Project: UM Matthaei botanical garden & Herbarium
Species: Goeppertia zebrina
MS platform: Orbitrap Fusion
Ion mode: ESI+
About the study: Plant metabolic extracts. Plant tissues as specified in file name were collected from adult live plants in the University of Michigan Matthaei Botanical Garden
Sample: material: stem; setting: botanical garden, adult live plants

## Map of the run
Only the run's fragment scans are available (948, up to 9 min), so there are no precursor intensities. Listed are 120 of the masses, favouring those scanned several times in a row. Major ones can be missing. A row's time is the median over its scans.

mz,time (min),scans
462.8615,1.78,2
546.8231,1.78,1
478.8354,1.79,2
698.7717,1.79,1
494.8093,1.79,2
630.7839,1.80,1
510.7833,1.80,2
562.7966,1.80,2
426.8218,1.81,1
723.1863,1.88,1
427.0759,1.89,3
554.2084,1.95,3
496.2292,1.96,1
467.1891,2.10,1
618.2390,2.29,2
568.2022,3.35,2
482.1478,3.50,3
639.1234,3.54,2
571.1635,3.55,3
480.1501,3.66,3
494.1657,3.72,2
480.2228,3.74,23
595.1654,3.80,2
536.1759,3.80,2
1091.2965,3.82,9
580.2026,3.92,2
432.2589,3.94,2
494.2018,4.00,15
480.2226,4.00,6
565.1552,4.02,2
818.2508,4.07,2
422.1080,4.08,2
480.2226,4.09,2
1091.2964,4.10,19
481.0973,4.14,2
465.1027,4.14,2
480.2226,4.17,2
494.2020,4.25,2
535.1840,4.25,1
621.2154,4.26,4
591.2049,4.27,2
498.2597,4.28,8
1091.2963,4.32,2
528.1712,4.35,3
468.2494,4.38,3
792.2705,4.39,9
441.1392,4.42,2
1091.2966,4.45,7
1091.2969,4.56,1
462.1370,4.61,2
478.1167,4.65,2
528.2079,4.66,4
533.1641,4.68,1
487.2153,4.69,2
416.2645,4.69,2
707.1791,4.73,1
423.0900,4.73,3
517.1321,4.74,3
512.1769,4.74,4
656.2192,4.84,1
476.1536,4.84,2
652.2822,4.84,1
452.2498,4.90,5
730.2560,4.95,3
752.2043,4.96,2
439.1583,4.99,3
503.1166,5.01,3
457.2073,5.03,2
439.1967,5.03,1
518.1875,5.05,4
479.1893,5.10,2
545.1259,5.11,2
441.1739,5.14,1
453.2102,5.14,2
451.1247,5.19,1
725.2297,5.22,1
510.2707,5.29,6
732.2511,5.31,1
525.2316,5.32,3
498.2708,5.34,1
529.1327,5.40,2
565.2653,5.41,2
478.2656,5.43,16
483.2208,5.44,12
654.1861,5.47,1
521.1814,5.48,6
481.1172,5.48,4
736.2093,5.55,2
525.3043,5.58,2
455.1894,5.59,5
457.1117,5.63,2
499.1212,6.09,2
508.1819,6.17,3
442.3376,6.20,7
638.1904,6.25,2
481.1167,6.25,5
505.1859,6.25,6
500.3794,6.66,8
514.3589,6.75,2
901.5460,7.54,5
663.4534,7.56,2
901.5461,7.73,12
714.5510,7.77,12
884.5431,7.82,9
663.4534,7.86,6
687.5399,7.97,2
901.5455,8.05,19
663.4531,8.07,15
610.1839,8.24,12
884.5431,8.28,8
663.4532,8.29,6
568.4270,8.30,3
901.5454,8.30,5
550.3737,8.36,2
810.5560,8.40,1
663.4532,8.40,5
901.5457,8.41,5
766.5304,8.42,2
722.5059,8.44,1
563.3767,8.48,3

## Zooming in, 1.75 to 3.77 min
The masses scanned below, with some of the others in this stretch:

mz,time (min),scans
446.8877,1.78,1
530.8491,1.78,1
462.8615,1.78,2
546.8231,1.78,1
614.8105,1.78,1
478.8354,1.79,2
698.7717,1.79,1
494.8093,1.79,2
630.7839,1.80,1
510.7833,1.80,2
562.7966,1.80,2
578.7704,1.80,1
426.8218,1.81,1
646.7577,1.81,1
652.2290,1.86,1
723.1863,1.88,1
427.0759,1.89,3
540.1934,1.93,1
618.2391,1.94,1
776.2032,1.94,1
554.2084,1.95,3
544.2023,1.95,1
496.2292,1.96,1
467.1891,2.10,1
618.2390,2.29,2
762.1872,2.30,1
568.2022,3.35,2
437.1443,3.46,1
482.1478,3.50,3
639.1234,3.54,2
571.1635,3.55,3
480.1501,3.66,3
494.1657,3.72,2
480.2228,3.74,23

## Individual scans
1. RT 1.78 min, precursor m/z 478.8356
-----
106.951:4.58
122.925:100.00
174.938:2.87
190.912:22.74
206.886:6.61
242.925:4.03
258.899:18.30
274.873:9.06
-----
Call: Likely inorganic or metal-containing ion.

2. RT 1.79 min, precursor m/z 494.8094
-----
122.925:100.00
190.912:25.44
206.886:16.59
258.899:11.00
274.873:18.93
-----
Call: Likely inorganic or metal-containing ion.

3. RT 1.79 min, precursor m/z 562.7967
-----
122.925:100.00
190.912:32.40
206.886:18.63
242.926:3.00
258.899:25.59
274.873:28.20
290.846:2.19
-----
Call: Likely inorganic or metal-containing ion.

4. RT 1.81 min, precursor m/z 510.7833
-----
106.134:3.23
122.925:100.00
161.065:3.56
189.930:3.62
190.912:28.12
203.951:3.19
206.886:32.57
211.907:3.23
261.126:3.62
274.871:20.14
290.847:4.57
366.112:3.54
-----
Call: Likely inorganic or metal-containing ion.

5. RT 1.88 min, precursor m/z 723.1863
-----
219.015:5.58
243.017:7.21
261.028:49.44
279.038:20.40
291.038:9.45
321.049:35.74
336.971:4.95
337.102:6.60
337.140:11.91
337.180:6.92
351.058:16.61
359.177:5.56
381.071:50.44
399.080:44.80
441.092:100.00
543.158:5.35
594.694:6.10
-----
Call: Peaks explained: 441.092 C14H22N2O12P+, 399.080 C12H20N2O11P+, 261.028 C8H10N2O6P+. Ion C24H40N2O21P+; neutral C24H39N2O21P, RDBE 7; structure open.

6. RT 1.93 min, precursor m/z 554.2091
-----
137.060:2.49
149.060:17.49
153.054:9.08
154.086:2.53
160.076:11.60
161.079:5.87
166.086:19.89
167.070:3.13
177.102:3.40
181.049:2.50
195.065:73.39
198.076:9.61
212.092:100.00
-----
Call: Ion formula probably C22H36NO15+. This scan alone may not settle the call.

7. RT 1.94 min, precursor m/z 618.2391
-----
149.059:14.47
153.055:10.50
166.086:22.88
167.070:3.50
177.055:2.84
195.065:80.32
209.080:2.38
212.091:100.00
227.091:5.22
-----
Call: Ion formula probably C27H40NO15+.

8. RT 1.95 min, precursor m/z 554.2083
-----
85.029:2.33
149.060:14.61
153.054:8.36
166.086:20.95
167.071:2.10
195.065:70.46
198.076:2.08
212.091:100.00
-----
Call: Ion formula probably C22H36NO15+. This scan alone may not settle the call.

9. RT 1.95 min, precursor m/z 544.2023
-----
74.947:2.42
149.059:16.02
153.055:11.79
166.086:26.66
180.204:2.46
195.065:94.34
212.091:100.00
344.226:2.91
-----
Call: Ion formula probably C24H34NO13+.

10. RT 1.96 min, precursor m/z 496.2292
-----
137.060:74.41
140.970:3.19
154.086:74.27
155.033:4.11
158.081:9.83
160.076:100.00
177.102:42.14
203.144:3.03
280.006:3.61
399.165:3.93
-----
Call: By mass alone: 158.081 C7H12NO3+. Ranked ion formulas (unconfirmed): C23H34N3O9+ 0.26. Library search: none.

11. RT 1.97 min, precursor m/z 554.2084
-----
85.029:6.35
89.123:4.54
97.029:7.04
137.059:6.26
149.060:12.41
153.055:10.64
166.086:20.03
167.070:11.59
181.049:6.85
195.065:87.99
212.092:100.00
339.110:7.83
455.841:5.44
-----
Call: Ion formula probably C22H36NO15+. This scan alone may not settle the call.

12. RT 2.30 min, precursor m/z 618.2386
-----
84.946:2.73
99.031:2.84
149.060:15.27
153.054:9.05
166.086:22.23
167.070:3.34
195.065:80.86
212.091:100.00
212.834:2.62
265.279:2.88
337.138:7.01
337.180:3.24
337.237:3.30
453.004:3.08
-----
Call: Ion formula probably C27H40NO15+.

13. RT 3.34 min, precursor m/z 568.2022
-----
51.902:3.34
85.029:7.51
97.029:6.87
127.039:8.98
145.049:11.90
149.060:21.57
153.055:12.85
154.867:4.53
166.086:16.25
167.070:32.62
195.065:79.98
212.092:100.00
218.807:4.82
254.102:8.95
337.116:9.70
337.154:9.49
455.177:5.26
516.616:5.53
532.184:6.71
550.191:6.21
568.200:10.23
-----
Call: Ion formula probably C26H34NO13+.

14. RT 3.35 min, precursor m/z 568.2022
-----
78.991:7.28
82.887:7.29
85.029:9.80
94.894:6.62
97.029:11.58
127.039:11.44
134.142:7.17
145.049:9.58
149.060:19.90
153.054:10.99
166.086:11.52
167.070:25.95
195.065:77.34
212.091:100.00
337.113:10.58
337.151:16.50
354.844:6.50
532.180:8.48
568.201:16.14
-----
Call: Peaks explained: 212.091 C10H14NO4+, 195.065 C10H11O4+, 167.070 C9H11O3+, 149.060 C9H9O2+. Ion formula probably C26H34NO13+.

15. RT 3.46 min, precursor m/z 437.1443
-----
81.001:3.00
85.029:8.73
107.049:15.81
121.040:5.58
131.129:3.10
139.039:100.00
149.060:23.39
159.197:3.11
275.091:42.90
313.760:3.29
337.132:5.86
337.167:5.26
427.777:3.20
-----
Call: Fragments: 275.091 C15H15O5+, 149.060 C9H9O2+, 139.039 C7H7O3+. OCC1OC(Oc2cc(O)c3c(c2)OC(c2ccc(O)cc2)C(O)C3)C(O)C(O)C1O or a close isomer (C21H24O10, [M+H]+).
Ranked candidates for C21H24O10 [M+H]+:
OCC1OC(Oc2cc(O)c3c(c2)OC(c2ccc(O)cc2)C(O)C3)C(O)C(O)C1O: 0.38
epiafzelechin 3-o-beta-d-allopyranoside, OCC1OC(OC2Cc3c(O)cc(O)cc3OC2c2ccc(O)cc2)C(O)C(O)C1O: 0.07
OCC1OC(Oc2cc(O)cc3c2CC(O)C(c2ccc(O)cc2)O3)C(O)C(O)C1O: 0.04
OCC1OC(Oc2ccc(C3Oc4cc(O)cc(O)c4CC3O)cc2)C(O)C(O)C1O: 0.04
none of these: 0.47

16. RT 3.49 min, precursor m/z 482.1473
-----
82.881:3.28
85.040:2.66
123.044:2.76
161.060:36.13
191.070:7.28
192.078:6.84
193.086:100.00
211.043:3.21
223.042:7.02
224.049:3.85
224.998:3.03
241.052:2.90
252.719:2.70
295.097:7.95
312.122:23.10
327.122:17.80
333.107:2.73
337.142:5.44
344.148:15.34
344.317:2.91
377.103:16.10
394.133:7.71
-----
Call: Ranked ion formulas (unconfirmed): C22H28NO9S+ 0.23. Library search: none.

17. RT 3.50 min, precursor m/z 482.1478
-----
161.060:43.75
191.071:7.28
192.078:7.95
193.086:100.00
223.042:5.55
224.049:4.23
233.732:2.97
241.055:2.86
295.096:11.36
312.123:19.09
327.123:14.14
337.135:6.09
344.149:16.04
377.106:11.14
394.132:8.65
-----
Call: Ranked ion formulas (unconfirmed): C22H28NO9S+ 0.64. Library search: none.

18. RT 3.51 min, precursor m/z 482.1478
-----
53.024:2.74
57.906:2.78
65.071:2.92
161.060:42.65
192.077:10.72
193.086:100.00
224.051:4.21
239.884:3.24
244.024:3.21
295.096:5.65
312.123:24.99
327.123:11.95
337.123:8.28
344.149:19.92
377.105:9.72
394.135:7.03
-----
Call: Ion formula probably C22H28NO9S+. This ion alone may not settle the call.

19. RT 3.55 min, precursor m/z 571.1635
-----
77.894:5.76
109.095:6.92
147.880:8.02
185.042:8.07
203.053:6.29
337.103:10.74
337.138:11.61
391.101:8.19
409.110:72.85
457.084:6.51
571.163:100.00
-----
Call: Neutral losses: C6H10O5 to 409.110, C6H12O6 to 391.101. [M+Na]+ of C23H32O15; a weak lead is Sibiricose A1, COc1cc(C=CC(=O)OCC2OC(OC3(CO)OC(CO)C(O)C3O)C(O)C(O)C2O)cc(OC)c1O or something close to it. This scan alone may not settle the call.

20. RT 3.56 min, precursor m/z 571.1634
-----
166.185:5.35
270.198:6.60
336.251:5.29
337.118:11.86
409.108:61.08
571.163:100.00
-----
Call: Ion formula probably C23H32NaO15+. This scan alone may not settle the call.

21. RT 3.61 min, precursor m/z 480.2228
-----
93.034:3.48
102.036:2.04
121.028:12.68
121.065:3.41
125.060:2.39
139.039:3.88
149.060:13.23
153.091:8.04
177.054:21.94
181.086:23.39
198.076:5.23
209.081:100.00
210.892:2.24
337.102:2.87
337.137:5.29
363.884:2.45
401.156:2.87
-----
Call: Ion formula probably C24H34NO9+.

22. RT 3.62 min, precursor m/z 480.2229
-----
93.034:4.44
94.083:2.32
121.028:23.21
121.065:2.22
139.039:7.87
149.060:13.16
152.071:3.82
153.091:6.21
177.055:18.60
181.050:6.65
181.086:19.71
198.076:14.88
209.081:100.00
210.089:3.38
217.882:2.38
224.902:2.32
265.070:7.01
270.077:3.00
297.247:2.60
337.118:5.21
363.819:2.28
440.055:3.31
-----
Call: Ion formula probably C24H34NO9+.

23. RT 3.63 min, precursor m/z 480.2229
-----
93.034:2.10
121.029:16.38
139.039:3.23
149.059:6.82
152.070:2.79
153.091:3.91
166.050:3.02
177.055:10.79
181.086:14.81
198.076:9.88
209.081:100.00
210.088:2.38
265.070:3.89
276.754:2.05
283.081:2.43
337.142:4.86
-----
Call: Likely formula C24H30O9 ([M+NH4]+, ion C24H34NO9+).

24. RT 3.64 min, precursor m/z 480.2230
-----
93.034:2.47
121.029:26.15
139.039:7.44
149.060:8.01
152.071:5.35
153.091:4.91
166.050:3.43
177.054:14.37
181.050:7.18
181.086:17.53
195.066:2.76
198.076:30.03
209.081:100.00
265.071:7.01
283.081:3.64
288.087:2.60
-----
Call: Ion formula probably C24H34NO9+.

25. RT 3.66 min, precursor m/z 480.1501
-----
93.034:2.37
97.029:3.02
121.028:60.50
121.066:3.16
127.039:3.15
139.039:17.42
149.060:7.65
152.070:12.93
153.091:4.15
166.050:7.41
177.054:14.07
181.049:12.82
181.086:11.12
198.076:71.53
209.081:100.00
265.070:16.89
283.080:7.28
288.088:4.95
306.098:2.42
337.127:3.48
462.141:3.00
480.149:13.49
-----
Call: The ion is C22H26NO11+.

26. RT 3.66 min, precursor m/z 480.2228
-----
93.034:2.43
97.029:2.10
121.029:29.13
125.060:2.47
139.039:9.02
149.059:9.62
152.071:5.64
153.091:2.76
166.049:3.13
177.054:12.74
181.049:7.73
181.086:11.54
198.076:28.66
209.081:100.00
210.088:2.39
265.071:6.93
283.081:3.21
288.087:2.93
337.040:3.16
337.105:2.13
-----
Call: Assigned ions: 209.081 C11H13O4+, 198.076 C9H12NO4+, 177.054 C10H9O3+, 121.029 C7H5O2+. Ion formula probably C24H34NO9+.

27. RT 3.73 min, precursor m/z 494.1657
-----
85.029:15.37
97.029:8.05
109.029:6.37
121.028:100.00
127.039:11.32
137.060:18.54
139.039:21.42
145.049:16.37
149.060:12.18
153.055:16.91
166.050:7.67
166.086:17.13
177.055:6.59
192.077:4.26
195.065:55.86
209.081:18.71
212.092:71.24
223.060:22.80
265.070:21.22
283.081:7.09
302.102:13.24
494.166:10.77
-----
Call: Likely formula C23H27NO11 ([M+H]+, ion C23H28NO11+).

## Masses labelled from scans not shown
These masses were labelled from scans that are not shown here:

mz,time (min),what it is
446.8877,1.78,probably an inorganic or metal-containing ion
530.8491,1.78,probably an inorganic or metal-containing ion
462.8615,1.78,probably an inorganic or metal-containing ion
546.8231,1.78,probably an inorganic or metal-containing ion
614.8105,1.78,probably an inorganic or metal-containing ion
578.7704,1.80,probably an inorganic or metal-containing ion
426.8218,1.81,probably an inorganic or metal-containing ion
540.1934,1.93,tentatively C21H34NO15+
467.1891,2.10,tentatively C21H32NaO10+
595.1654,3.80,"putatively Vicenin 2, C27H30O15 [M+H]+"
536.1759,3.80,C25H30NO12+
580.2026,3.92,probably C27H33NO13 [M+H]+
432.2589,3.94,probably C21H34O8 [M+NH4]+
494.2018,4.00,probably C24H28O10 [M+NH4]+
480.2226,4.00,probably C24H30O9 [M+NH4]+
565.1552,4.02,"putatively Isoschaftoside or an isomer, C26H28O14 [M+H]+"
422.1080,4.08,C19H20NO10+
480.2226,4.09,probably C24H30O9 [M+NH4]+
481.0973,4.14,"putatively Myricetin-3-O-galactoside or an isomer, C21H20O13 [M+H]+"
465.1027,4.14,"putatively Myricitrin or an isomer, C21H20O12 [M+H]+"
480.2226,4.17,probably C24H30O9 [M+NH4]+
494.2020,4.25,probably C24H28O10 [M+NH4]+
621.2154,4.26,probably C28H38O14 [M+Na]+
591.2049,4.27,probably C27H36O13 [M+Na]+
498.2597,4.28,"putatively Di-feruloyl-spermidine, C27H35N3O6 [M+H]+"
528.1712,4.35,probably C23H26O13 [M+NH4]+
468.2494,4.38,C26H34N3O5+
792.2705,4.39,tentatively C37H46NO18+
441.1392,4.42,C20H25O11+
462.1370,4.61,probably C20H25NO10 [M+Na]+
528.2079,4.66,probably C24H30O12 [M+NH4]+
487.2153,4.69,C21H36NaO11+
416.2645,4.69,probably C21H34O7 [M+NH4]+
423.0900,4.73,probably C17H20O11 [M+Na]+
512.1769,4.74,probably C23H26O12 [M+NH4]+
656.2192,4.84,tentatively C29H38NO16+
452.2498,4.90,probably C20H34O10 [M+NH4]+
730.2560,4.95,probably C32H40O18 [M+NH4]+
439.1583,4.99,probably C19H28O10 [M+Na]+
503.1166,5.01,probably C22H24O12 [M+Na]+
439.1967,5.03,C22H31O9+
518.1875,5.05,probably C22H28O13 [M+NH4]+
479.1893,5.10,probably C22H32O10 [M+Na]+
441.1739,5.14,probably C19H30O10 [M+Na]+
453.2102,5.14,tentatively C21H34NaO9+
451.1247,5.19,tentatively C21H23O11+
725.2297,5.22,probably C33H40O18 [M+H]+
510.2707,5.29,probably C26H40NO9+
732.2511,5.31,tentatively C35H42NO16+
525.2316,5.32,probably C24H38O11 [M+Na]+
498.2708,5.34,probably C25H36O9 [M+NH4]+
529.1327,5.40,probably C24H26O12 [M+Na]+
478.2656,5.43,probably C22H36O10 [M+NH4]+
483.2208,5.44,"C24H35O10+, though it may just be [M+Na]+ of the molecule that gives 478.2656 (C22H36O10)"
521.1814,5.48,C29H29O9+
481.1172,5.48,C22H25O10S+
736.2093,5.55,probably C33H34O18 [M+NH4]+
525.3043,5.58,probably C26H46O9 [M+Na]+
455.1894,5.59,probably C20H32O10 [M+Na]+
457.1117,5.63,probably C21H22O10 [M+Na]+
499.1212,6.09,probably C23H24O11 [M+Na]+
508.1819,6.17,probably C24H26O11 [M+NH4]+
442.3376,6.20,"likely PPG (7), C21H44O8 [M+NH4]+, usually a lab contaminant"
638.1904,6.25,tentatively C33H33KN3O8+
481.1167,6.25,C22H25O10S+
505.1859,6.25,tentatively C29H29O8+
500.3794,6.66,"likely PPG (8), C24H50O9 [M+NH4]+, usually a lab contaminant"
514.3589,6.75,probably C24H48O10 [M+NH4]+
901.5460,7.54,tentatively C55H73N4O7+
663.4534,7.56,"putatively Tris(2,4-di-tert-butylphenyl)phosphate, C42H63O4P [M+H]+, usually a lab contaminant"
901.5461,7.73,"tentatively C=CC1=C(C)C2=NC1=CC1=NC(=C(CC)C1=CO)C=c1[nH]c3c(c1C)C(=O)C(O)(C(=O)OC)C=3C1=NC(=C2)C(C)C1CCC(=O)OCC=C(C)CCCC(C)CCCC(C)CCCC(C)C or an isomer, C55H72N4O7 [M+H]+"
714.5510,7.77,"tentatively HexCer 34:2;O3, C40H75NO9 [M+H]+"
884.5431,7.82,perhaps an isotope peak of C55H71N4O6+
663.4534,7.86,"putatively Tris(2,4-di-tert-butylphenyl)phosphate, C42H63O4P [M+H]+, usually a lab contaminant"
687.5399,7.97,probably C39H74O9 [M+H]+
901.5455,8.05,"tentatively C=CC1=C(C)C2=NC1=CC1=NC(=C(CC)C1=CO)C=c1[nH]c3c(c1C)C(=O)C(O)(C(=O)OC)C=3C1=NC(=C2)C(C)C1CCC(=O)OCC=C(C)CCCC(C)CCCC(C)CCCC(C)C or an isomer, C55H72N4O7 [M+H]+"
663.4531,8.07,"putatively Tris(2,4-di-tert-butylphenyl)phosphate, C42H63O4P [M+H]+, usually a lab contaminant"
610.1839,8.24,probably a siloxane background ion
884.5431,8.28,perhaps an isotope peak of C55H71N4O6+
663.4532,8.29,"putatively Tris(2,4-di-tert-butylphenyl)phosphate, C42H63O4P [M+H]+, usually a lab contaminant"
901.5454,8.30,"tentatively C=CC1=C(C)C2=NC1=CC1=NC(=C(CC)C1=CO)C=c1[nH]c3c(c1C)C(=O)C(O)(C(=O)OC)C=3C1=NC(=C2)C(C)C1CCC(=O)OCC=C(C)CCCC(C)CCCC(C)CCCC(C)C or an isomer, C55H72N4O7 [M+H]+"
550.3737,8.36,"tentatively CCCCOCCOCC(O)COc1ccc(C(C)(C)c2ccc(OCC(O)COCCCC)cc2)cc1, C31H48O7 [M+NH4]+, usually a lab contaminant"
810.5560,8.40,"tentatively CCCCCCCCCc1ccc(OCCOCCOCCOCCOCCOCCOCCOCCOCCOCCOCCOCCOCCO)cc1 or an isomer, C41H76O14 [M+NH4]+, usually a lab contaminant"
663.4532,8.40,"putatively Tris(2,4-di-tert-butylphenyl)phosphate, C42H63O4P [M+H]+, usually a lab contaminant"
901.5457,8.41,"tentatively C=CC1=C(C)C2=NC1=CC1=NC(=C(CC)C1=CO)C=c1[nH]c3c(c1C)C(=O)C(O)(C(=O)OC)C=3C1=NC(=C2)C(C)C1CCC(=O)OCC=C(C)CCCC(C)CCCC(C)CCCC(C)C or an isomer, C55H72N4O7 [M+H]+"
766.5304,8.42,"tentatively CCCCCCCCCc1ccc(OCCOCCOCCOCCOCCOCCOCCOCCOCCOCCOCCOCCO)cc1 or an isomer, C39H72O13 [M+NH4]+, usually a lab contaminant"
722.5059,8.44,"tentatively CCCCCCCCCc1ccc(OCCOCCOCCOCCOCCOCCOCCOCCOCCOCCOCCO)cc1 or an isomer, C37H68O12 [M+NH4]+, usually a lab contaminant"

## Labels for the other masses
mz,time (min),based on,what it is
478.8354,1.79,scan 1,probably an inorganic or metal-containing ion
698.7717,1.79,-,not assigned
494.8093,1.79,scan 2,probably an inorganic or metal-containing ion
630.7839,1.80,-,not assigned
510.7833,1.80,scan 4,probably an inorganic or metal-containing ion
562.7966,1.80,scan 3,probably an inorganic or metal-containing ion
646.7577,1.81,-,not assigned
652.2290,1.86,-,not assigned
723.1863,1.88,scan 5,C24H40N2O21P+
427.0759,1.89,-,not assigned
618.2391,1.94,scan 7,tentatively C27H40NO15+
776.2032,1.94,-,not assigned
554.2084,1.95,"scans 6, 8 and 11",tentatively C22H36NO15+
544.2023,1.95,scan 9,tentatively C24H34NO13+
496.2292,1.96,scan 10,not assigned
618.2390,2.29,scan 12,tentatively C27H40NO15+
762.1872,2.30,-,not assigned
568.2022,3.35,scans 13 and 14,tentatively C26H34NO13+
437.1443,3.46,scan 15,"OCC1OC(Oc2cc(O)c3c(c2)OC(c2ccc(O)cc2)C(O)C3)C(O)C(O)C1O or an isomer, C21H24O10 [M+H]+"
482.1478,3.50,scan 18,tentatively C22H28NO9S+
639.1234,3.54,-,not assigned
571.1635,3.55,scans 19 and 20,"tentatively Sibiricose A1 or an isomer, C23H32O15 [M+Na]+"
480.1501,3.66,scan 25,C22H26NO11+
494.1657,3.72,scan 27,probably C23H27NO11 [M+H]+
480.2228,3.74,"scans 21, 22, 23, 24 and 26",probably C24H30O9 [M+NH4]+
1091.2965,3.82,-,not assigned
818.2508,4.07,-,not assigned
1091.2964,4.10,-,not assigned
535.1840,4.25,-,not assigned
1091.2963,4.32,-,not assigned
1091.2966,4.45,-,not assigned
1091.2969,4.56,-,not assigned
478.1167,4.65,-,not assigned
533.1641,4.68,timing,probably [M+Na]+ of the molecule that gives 528.2079 (C24H30O12)
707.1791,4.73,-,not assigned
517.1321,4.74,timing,probably [M+Na]+ of the molecule that gives 512.1769 (C23H26O12)
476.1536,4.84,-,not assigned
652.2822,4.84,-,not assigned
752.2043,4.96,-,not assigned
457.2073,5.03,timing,probably [M+H]+ of the molecule that gives 479.1893 (C22H32O10)
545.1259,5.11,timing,probably [M+2Na-H]+ of the molecule that gives 518.1875 (C22H28O13)
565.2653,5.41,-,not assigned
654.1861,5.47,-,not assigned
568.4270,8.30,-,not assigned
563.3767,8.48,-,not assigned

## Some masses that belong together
- At 4.66 min, 2 masses probably come from one molecule, C24H30O12: 528.2079 [M+NH4]+ and 533.1641 [M+Na]+.
- At 4.74 min, 2 masses probably come from one molecule, C23H26O12: 512.1769 [M+NH4]+ and 517.1321 [M+Na]+.
- At 5.05 min, 2 masses probably come from one molecule, C22H28O13: 518.1875 [M+NH4]+ and 545.1259 [M+2Na-H]+.
- At 5.10 min, 2 masses probably come from one molecule, C22H32O10: 479.1893 [M+Na]+ and 457.2073 [M+H]+.